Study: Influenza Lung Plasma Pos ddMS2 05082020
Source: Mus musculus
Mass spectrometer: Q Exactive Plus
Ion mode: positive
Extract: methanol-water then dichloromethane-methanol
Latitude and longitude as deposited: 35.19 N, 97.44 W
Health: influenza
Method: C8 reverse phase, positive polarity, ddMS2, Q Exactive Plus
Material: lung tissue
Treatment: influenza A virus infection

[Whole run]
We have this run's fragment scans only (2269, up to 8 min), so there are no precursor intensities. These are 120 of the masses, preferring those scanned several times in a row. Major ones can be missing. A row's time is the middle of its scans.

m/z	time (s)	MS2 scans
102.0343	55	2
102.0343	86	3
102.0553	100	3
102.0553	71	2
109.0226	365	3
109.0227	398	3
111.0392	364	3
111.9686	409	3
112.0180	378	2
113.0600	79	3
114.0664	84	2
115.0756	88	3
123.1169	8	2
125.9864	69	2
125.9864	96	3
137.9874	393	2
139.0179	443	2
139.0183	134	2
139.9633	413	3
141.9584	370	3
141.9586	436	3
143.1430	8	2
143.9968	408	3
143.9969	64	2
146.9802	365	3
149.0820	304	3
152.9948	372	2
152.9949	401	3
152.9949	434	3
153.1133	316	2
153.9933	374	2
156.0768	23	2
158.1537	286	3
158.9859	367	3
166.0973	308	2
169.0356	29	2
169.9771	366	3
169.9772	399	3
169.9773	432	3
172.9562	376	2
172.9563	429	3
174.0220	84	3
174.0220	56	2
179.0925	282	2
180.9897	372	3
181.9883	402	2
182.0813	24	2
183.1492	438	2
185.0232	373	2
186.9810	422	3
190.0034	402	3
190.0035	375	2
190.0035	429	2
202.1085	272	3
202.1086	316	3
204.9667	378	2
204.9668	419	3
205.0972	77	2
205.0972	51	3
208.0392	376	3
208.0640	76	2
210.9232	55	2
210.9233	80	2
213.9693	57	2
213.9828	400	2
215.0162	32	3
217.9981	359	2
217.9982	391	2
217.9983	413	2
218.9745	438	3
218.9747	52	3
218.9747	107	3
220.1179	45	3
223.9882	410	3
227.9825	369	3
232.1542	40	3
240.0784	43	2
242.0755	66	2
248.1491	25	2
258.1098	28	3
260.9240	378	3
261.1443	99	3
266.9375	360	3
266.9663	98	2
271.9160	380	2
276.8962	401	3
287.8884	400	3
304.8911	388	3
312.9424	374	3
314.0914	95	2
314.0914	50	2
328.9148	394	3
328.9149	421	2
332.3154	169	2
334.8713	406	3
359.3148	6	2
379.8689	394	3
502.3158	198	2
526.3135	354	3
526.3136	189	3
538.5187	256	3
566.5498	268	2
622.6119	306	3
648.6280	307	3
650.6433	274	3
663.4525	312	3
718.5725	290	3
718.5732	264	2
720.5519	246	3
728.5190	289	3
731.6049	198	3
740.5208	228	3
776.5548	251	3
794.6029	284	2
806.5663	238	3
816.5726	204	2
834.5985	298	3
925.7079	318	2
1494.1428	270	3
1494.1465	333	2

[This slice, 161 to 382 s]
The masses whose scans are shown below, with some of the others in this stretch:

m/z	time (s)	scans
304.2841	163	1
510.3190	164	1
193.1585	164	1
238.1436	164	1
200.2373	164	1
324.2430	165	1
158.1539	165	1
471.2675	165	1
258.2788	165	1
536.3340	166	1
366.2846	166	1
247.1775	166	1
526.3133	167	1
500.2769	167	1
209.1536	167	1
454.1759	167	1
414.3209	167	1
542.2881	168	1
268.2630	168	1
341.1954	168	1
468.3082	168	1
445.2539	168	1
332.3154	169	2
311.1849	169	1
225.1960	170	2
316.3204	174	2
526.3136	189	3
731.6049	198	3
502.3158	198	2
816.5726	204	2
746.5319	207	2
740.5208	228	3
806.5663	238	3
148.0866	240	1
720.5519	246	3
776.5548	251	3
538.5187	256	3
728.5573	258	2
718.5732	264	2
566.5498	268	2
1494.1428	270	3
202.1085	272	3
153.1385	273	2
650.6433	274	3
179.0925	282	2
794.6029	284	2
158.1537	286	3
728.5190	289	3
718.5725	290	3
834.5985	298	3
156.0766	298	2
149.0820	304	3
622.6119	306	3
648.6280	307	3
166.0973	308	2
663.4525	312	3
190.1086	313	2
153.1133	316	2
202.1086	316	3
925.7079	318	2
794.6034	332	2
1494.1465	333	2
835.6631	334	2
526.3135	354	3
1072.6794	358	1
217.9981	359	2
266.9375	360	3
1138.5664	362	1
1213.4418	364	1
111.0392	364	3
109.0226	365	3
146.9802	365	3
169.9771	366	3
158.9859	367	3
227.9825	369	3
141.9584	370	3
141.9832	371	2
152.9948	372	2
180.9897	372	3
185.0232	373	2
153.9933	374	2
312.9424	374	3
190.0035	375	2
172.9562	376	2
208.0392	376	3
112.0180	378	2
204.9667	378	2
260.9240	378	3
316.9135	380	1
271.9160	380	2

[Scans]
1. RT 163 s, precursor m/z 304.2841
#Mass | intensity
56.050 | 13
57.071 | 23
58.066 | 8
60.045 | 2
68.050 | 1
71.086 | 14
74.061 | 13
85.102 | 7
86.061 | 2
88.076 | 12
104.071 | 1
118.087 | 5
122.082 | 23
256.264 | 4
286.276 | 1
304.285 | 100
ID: Composition C17H38NO3+; not identified further. Class: Organonitrogen compounds.
Assigned peaks:
  56.050 = C3H6N+
  57.071 = C4H9+
  58.066 = C3H8N+
  60.045 = C2H6NO+
  68.050 = C4H6N+
  71.086 = C5H11+
  74.061 = C3H8NO+
  85.102 = C6H13+
  86.061 = C4H8NO+
  88.076 = C4H10NO+
  118.087 = C5H12NO2+ loss of C12H26O
  122.082 = C4H12NO3+ loss of C13H26
  256.264 = C16H34NO+ loss of CH4O2
  304.285 = C17H38NO3+ precursor

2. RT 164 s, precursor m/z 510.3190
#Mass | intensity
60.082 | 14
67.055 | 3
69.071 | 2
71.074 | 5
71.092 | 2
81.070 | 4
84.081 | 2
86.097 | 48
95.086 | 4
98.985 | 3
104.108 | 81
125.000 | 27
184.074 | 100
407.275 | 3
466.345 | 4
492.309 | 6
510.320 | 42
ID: Tentatively the lipid LPC 16:1;O (C24H48NO8P, [M+H]+).
Assigned peaks:
  60.082 = C3H10N+
  81.070 = C6H9+
  86.097 = C5H12N+
  104.108 = C5H14NO+
  125.000 = C2H6O4P+
  184.074 = C5H15NO4P+
  492.309 = C24H47NO7P+ loss of H2O
  510.320 = C24H49NO8P+ precursor

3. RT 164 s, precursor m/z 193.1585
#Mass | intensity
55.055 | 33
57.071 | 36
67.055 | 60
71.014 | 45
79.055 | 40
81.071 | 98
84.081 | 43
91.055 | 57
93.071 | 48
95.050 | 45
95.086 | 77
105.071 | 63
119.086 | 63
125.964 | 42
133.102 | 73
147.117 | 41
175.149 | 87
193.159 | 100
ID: Neutral losses: H2O to 175.149, C2H6O to 147.117. Low-mass fragments fit 147.117 C11H15+, 133.102 C10H13+, 119.086 C9H11+, 105.071 C8H9+, 95.086 C7H11+, 95.050 C6H7O+, 93.071 C7H9+, 91.055 C7H7+, 81.071 C6H9+, 79.055 C6H7+, 67.055 C5H7+, 57.071 C4H9+, 55.055 C4H7+. Commonly read as 91.055 (benzyl or tropylium), though other structures fit. No confident formula. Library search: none.

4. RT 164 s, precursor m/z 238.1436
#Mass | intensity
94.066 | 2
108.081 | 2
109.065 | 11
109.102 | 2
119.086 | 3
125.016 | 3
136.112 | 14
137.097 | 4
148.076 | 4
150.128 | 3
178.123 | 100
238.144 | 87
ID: Likely formula C13H19NO3 ([M+H]+, ion C13H20NO3+). Class: Azoles.
Assigned peaks:
  109.065 = C7H9O+ loss of C6H11NO2
  136.112 = C9H14N+ loss of C4H6O3
  137.097 = C9H13O+ loss of C4H7NO2
  178.123 = C11H16NO+ loss of C2H4O2
  238.144 = C13H20NO3+ precursor

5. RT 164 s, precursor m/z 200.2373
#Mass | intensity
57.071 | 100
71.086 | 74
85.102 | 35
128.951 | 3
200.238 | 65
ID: Composition C13H30N+; not identified further. Class: Organonitrogen compounds.
Assigned peaks:
  57.071 = C4H9+ loss of C9H21N
  71.086 = C5H11+ loss of C8H19N
  85.102 = C6H13+ loss of C7H17N
  200.238 = C13H30N+ precursor

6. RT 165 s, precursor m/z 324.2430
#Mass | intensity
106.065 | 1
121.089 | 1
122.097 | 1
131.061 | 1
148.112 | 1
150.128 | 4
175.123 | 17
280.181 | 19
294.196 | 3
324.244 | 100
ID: Composition C21H30N3+; not identified further. Class: Benzene and substituted derivatives.
Assigned peaks:
  106.065 = C7H8N+
  122.097 = C8H12N+
  131.061 = C8H7N2+ loss of C13H23N
  150.128 = C10H16N+ loss of C11H14N2
  175.123 = C11H15N2+ loss of C10H15N
  280.181 = C18H22N3+ loss of C3H8
  324.244 = C21H30N3+ precursor

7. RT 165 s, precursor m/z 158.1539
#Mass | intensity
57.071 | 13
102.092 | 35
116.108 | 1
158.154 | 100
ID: Likely formula C9H19NO ([M+H]+, ion C9H20NO+).
Assigned peaks:
  57.071 = C4H9+ loss of C5H11NO
  102.092 = C5H12NO+ loss of C4H8
  158.154 = C9H20NO+ precursor

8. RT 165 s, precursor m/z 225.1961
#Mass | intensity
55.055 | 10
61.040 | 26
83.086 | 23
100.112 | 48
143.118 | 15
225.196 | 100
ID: [M+H]+, C13H24N2O, O=C(NC1CCCCC1)NC1CCCCC1, Dicyclohexylurea [level 2]. Belongs to Organic acids and derivatives > Organic carbonic acids and derivatives.
Assigned peaks:
  55.055 = C4H7+ loss of C9H18N2O
  83.086 = C6H11+ from *C1CCCCC1
  100.112 = C6H14N+ from *NC1CCCCC1
  143.118 = C7H15N2O+ from *NC(=O)NC1CCCCC1
  225.196 = C13H25N2O+ precursor

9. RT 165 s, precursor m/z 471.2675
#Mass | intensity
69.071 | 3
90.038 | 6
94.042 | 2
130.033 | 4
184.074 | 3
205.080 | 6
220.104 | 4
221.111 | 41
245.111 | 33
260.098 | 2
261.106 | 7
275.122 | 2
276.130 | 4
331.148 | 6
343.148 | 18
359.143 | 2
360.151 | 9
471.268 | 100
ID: Low-mass fragments fit 69.071 C5H9+. Tentative formulas, best first: C27H39N2O3S+, score 0.37. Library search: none.

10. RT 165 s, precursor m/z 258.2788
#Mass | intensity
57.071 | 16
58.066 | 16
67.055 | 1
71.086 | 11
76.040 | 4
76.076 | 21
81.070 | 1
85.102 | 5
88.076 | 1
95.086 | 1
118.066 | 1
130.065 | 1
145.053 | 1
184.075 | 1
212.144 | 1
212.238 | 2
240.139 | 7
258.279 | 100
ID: Likely formula C16H35NO ([M+H]+, ion C16H36NO+).
Assigned peaks:
  57.071 = C4H9+
  58.066 = C3H8N+
  67.055 = C5H7+
  71.086 = C5H11+ loss of C11H25NO
  76.076 = C3H10NO+ loss of C13H26
  81.070 = C6H9+
  85.102 = C6H13+ loss of C10H23NO
  88.076 = C4H10NO+ loss of C12H26
  95.086 = C7H11+
  212.238 = C14H30N+ loss of C2H6O
  258.279 = C16H36NO+ precursor

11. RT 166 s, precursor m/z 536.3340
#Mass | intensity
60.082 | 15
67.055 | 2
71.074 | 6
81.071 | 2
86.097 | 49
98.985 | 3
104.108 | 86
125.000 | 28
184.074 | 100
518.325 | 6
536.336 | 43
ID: Tentatively the lipid LPC 18:2;O (C26H50NO8P, [M+H]+).
Assigned peaks:
  60.082 = C3H10N+
  86.097 = C5H12N+
  104.108 = C5H14NO+
  125.000 = C2H6O4P+
  184.074 = C5H15NO4P+
  518.325 = C26H49NO7P+ loss of H2O
  536.336 = C26H51NO8P+ precursor

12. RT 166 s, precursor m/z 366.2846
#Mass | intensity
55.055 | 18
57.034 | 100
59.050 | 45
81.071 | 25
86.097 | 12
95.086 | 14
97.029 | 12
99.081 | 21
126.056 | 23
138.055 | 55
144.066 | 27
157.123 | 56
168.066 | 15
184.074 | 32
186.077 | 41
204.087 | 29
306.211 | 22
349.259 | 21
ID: Low-mass fragments fit 157.123 C9H17O2+, 144.066 C6H10NO3+, 126.056 C6H8NO2+, 99.081 C6H11O+, 97.029 C5H5O2+, 95.086 C7H11+, 86.097 C5H12N+, 81.071 C6H9+, 59.050 C3H7O+, 57.034 C3H5O+, 55.055 C4H7+. No confident formula. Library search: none.

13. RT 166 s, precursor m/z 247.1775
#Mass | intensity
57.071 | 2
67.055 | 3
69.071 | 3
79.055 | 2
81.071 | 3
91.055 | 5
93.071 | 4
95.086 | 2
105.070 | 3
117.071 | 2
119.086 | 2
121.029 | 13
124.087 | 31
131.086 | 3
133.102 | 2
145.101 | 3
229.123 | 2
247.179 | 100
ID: Likely Dicyclohexylurea, O=C(NC1CCCCC1)NC1CCCCC1 (C13H24N2O, [M+Na]+). This ion alone may not settle the call.
Assigned peaks:
  57.071 = C4H9+ loss of C9H15N2NaO
  67.055 = C5H7+ loss of C8H17N2NaO
  69.071 = C5H9+ loss of C8H15N2NaO
  79.055 = C6H7+ loss of C7H17N2NaO
  81.071 = C6H9+ loss of C7H15N2NaO
  91.055 = C7H7+
  93.071 = C7H9+ loss of C6H15N2NaO
  95.086 = C7H11+ loss of C6H13N2NaO
  105.070 = C8H9+
  117.071 = C9H9+
  119.086 = C9H11+
  131.086 = C10H11+
  133.102 = C10H13+
  145.101 = C11H13+
  247.179 = C13H24N2NaO+ precursor

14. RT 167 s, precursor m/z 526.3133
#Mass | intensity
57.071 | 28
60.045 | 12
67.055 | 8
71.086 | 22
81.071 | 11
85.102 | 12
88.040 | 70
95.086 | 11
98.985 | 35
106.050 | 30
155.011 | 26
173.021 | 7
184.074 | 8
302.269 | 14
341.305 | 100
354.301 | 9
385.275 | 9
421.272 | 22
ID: Lipid LPS 18:0 (C24H48NO9P, [M+H]+); chains and positions are not fixed.
Assigned peaks:
  57.071 = C4H9+
  60.045 = C2H6NO+
  67.055 = C5H7+
  71.086 = C5H11+
  81.071 = C6H9+
  85.102 = C6H13+
  88.040 = C3H6NO2+
  95.086 = C7H11+
  98.985 = H4O4P+
  106.050 = C3H8NO3+
  155.011 = C3H8O5P+
  173.021 = C3H10O6P+
  184.074 = C5H15NO4P+
  302.269 = C17H36NO3+
  341.305 = C21H41O3+ loss of C3H8NO6P
  354.301 = C21H40NO3+ loss of C3H9O6P
  385.275 = C18H42O6P+ loss of C6H7NO3
  421.272 = C21H42O6P+ loss of C3H7NO3

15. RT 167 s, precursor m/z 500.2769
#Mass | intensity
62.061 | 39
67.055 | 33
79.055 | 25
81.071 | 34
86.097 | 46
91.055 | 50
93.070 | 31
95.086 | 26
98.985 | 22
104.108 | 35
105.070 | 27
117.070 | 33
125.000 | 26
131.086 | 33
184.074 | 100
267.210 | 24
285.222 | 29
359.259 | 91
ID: Composition C25H43NO7P+; not identified further. Class: Glycerophospholipids.
Assigned peaks:
  62.061 = C2H8NO+
  67.055 = C5H7+
  79.055 = C6H7+
  81.071 = C6H9+
  86.097 = C5H12N+
  91.055 = C7H7+
  93.070 = C7H9+
  95.086 = C7H11+
  98.985 = H4O4P+
  104.108 = C5H14NO+
  105.070 = C8H9+
  117.070 = C9H9+
  125.000 = C2H6O4P+
  131.086 = C10H11+
  184.074 = C5H15NO4P+
  267.210 = C13H32O3P+
  285.222 = C20H29O+
  359.259 = C23H35O3+ loss of C2H8NO4P

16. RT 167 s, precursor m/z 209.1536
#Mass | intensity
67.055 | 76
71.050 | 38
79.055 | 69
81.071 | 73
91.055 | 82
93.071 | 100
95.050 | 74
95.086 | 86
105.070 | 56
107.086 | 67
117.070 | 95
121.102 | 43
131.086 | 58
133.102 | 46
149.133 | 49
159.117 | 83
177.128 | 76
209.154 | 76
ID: Composition C13H21O2+; not identified further.
Assigned peaks:
  67.055 = C5H7+ loss of C8H14O2
  71.050 = C4H7O+ loss of C9H14O
  79.055 = C6H7+ loss of C7H14O2
  81.071 = C6H9+ loss of C7H12O2
  91.055 = C7H7+ loss of C6H14O2
  93.071 = C7H9+ loss of C6H12O2
  95.050 = C6H7O+ loss of C7H14O
  95.086 = C7H11+ loss of C6H10O2
  105.070 = C8H9+ loss of C5H12O2
  107.086 = C8H11+ loss of C5H10O2
  121.102 = C9H13+ loss of C4H8O2
  131.086 = C10H11+
  133.102 = C10H13+ loss of C3H8O2
  149.133 = C11H17+ loss of C2H4O2
  159.117 = C12H15+
  177.128 = C12H17O+ loss of CH4O
  209.154 = C13H21O2+ precursor

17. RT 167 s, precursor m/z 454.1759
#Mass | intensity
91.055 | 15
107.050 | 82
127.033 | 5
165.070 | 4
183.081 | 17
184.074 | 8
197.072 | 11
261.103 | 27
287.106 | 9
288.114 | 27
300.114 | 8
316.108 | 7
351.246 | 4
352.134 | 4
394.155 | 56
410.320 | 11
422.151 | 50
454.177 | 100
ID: Likely formula C27H23N3O4 ([M+H]+, ion C27H24N3O4+).
Assigned peaks:
  91.055 = C7H7+
  107.050 = C7H7O+
  165.070 = C13H9+
  183.081 = C13H11O+
  197.072 = C12H9N2O+
  261.103 = C17H13N2O+ loss of C10H11NO3
  287.106 = C18H13N3O+•
  288.114 = C18H14N3O+ loss of C9H10O3
  300.114 = C19H14N3O+ loss of C8H10O3
  316.108 = C19H14N3O2+ loss of C8H10O2
  352.134 = C24H18NO2+ loss of C3H6N2O2
  394.155 = C25H20N3O2+ loss of C2H4O2
  422.151 = C26H20N3O3+ loss of CH4O
  454.177 = C27H24N3O4+ precursor
Possible structures for C27H23N3O4 [M+H]+ (probability):
  20% COC1(Cc2ccc(O)cc2)N=C2C(Cc3ccccc3)=NC(c3ccc(O)cc3)=CN2C1=O (in silico)
  80% something else

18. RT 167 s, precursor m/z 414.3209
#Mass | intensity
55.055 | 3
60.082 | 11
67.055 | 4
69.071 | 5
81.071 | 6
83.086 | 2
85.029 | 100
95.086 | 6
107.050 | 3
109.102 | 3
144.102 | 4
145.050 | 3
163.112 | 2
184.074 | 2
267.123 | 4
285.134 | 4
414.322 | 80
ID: Fragments are those of a acylcarnitine. Mass fits CAR 16:1;O, C23H43NO5, as [M+H]+. The places of the oxygens and of any double bond are not determined.
Assigned peaks:
  60.082 = C3H10N+
  69.071 = C5H9+
  81.071 = C6H9+
  85.029 = C4H5O2+
  95.086 = C7H11+
  414.322 = C23H44NO5+ precursor

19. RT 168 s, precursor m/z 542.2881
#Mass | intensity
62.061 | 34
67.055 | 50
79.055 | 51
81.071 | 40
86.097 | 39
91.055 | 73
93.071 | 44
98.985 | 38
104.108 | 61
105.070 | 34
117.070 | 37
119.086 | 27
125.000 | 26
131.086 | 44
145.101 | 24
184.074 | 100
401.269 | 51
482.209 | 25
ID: Ion formula probably C27H45NO8P+.
Assigned peaks:
  62.061 = C2H8NO+
  67.055 = C5H7+
  79.055 = C6H7+
  81.071 = C6H9+
  86.097 = C5H12N+
  91.055 = C7H7+
  93.071 = C7H9+
  98.985 = H4O4P+
  104.108 = C5H14NO+
  105.070 = C8H9+
  117.070 = C9H9+
  119.086 = C9H11+
  125.000 = C2H6O4P+
  131.086 = C10H11+
  145.101 = C11H13+
  184.074 = C5H15NO4P+
  482.209 = C24H35O8P+•

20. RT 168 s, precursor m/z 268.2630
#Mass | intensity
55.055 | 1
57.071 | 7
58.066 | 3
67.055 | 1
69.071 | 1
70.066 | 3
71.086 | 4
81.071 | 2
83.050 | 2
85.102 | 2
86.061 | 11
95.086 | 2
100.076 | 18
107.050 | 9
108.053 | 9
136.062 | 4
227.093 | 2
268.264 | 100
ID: Composition C17H34NO+; not identified further.
Assigned peaks:
  55.055 = C4H7+
  57.071 = C4H9+
  58.066 = C3H8N+
  67.055 = C5H7+
  69.071 = C5H9+ loss of C12H25NO
  70.066 = C4H8N+ loss of C13H26O
  71.086 = C5H11+ loss of C12H23NO
  81.071 = C6H9+ loss of C11H25NO
  83.050 = C5H7O+ loss of C12H27N
  85.102 = C6H13+ loss of C11H21NO
  86.061 = C4H8NO+ loss of C13H26
  95.086 = C7H11+ loss of C10H23NO
  100.076 = C5H10NO+ loss of C12H24
  268.264 = C17H34NO+ precursor

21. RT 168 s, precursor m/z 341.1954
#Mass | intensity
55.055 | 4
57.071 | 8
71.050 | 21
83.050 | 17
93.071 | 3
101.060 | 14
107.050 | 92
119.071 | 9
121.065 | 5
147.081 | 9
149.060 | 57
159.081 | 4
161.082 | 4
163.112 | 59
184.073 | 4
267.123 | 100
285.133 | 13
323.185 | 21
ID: Composition C18H29O6+; not identified further. Class: Benzene and substituted derivatives.
Assigned peaks:
  55.055 = C4H7+
  57.071 = C4H9+
  71.050 = C4H7O+
  83.050 = C5H7O+
  101.060 = C5H9O2+
  107.050 = C7H7O+
  119.071 = C5H11O3+
  121.065 = C8H9O+
  147.081 = C10H11O+ loss of C8H18O5
  149.060 = C9H9O2+ loss of C9H20O4
  163.112 = C11H15O+ loss of C7H14O5
  267.123 = C14H19O5+ loss of C4H10O

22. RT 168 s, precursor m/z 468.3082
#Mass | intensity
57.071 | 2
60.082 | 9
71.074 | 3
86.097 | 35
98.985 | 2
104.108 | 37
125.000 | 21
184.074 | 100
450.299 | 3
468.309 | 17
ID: LPC 14:0, C22H46NO7P, [M+H]+; lysophosphatidylcholine by its class-specific fragments. Branching and the place of the chain on the backbone are not determined.
Assigned peaks:
  60.082 = C3H10N+
  86.097 = C5H12N+
  104.108 = C5H14NO+
  125.000 = C2H6O4P+
  184.074 = C5H15NO4P+
  468.309 = C22H47NO7P+ precursor

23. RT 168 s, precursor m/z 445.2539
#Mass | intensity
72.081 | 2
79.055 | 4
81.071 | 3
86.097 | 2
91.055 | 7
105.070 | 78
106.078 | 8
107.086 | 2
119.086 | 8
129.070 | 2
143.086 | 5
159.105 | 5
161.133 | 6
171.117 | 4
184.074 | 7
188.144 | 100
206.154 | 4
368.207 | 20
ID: Low-mass fragments fit 161.133 C12H17+, 143.086 C11H11+, 119.086 C9H11+, 105.070 C8H9+, 91.055 C7H7+. Tentative formulas, best first: C21H37N2O8+, score 0.41. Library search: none.

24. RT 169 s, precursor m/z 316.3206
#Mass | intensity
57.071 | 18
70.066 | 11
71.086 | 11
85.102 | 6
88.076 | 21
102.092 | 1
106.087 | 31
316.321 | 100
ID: Composition C19H42NO2+; not identified further.
Assigned peaks:
  57.071 = C4H9+
  71.086 = C5H11+
  85.102 = C6H13+
  316.321 = C19H42NO2+ precursor

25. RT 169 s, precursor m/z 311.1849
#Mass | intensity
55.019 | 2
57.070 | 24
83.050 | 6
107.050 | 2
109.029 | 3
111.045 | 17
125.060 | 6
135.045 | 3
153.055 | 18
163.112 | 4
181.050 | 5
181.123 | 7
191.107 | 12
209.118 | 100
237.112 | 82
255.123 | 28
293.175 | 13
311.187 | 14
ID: Composition C17H27O5+; not identified further.
Assigned peaks:
  57.070 = C4H9+
  83.050 = C5H7O+
  111.045 = C6H7O2+
  125.060 = C7H9O2+ loss of C10H18O3
  153.055 = C8H9O3+ loss of C9H18O2
  181.050 = C9H9O4+ loss of C8H18O
  181.123 = C11H17O2+ loss of C6H10O3
  191.107 = C12H15O2+ loss of C5H12O3
  209.118 = C12H17O3+ loss of C5H10O2
  237.112 = C13H17O4+ loss of C4H10O
  255.123 = C13H19O5+ loss of C4H8
  293.175 = C17H25O4+ loss of H2O
  311.187 = C17H27O5+ precursor

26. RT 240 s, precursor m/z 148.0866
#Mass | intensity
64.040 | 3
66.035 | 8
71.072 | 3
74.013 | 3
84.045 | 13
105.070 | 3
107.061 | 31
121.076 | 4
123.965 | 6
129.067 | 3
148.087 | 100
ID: Composition C8H10N3+; not identified further. This scan alone may not settle the call.
Assigned peaks:
  66.035 = C4H4N+ loss of C4H6N2
  107.061 = C6H7N2+ loss of C2H3N
  121.076 = C7H9N2+ loss of HCN
  148.087 = C8H10N3+ precursor

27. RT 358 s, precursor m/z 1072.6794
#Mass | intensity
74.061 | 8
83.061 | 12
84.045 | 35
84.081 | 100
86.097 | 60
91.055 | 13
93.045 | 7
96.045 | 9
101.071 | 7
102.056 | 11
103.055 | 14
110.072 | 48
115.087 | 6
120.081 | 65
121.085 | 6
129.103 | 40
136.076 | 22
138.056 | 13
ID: Low-mass fragments fit 138.056 C7H8NO2+, 136.076 C8H10NO+, 120.081 C8H10N+, 115.087 C5H11N2O+, 110.072 C5H8N3+, 103.055 C8H7+, 102.056 C4H8NO2+, 101.071 C4H9N2O+, 96.045 C5H6NO+, 93.045 C5H5N2+, 91.055 C7H7+, 86.097 C5H12N+, 84.081 C5H10N+, 84.045 C4H6NO+, 83.061 C4H7N2+, 74.061 C3H8NO+. Commonly read as 136.076 (tyrosine immonium), 120.081 (phenylalanine immonium), 110.072 (histidine immonium), though other structures fit. No confident formula. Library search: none.

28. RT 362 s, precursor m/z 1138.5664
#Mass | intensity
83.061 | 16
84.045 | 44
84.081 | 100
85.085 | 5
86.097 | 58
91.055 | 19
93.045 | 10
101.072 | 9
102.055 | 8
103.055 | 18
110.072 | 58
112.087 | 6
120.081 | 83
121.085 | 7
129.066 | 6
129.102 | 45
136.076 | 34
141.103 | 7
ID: Low-mass fragments fit 129.066 C5H9N2O2+, 120.081 C8H10N+, 112.087 C5H10N3+, 110.072 C5H8N3+, 103.055 C8H7+, 102.055 C4H8NO2+, 101.072 C4H9N2O+, 93.045 C5H5N2+, 91.055 C7H7+, 86.097 C5H12N+, 84.081 C5H10N+, 84.045 C4H6NO+, 83.061 C4H7N2+. Commonly read as 120.081 (phenylalanine immonium), 110.072 (histidine immonium), 91.055 (benzyl or tropylium), though other structures fit. No confident formula. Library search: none.

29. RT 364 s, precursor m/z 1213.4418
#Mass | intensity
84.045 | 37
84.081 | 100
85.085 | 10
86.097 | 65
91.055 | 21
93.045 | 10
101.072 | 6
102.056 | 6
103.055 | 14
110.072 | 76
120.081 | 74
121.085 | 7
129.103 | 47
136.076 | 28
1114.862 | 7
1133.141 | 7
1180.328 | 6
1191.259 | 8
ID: Low-mass fragments fit 136.076 C8H10NO+, 120.081 C8H10N+, 110.072 C5H8N3+, 103.055 C8H7+, 102.056 C4H8NO2+, 101.072 C4H9N2O+, 93.045 C5H5N2+, 91.055 C7H7+, 86.097 C5H12N+, 84.081 C5H10N+, 84.045 C4H6NO+. Commonly read as 136.076 (tyrosine immonium), 120.081 (phenylalanine immonium), 110.072 (histidine immonium), though other structures fit. No confident formula. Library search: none.

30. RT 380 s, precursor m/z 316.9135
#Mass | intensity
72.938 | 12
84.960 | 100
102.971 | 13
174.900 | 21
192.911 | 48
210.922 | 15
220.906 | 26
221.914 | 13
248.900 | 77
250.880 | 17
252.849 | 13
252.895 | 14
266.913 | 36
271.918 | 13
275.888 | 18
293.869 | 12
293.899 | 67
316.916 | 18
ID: Likely inorganic or metal-containing ion.

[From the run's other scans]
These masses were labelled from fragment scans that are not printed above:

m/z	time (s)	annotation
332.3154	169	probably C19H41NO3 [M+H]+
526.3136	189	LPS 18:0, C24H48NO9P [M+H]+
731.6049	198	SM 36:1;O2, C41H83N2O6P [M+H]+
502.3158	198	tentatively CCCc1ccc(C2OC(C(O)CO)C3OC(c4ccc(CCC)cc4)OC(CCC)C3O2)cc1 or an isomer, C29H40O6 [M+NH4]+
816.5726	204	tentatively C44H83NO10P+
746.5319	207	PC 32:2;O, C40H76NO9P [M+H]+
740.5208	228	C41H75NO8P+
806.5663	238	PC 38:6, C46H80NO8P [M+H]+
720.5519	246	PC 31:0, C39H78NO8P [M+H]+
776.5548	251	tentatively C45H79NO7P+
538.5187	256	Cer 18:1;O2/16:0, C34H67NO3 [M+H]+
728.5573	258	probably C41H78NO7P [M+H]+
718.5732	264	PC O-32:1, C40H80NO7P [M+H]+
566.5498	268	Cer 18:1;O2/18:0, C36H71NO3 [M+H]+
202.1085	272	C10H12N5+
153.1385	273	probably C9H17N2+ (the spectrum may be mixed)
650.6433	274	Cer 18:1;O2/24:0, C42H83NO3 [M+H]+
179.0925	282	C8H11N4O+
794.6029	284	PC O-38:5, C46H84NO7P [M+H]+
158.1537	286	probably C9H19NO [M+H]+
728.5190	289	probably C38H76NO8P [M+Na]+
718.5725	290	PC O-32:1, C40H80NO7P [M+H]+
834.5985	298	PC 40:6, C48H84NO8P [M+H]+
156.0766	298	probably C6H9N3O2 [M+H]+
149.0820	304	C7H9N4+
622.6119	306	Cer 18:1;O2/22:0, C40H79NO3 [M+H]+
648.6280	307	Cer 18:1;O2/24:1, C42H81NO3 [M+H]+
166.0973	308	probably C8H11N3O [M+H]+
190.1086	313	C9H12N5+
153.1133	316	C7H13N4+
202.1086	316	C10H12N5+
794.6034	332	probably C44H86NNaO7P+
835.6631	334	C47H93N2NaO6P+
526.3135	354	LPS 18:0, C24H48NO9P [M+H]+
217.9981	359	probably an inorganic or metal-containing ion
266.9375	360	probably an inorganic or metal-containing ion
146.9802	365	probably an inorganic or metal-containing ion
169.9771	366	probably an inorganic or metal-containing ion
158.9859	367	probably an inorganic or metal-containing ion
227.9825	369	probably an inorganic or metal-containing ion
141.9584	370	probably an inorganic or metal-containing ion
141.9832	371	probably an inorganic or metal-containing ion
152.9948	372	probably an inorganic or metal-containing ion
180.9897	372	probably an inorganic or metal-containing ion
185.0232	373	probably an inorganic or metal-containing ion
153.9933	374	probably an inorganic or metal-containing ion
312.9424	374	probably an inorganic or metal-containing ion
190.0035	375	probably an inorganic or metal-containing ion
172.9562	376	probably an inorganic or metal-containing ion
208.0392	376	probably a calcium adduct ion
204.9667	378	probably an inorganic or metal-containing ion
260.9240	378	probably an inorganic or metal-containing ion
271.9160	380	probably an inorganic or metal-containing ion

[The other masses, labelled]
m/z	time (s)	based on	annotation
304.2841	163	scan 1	C17H38NO3+
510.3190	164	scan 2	tentatively LPC 16:1;O, C24H48NO8P [M+H]+
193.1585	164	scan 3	not assigned
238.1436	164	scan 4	probably C13H19NO3 [M+H]+
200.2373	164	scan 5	C13H30N+
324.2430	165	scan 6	C21H30N3+
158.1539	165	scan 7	probably C9H19NO [M+H]+
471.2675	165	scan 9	not assigned
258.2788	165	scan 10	probably C16H35NO [M+H]+
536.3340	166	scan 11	tentatively LPC 18:2;O, C26H50NO8P [M+H]+
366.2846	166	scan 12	not assigned
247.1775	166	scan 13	likely Dicyclohexylurea, C13H24N2O [M+Na]+, usually a lab contaminant
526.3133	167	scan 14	LPS 18:0, C24H48NO9P [M+H]+
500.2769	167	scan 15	C25H43NO7P+
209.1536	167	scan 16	C13H21O2+
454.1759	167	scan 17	probably C27H23N3O4 [M+H]+
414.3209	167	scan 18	CAR 16:1;O, C23H43NO5 [M+H]+
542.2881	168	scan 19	tentatively C27H45NO8P+
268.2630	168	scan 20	C17H34NO+
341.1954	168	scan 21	C18H29O6+
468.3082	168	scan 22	LPC 14:0, C22H46NO7P [M+H]+
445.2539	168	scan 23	not assigned
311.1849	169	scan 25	C17H27O5+
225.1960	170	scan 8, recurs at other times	putatively Dicyclohexylurea, C13H24N2O [M+H]+, usually a lab contaminant (perhaps background, or a peak's tail)
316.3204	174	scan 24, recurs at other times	C19H42NO2+ (perhaps background, or a peak's tail)
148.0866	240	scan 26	probably C8H10N3+
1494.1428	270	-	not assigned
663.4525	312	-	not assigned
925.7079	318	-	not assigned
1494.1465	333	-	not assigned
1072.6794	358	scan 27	not assigned
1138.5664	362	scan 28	not assigned
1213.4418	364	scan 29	not assigned
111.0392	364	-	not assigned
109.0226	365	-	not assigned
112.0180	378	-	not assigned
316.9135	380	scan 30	probably an inorganic or metal-containing ion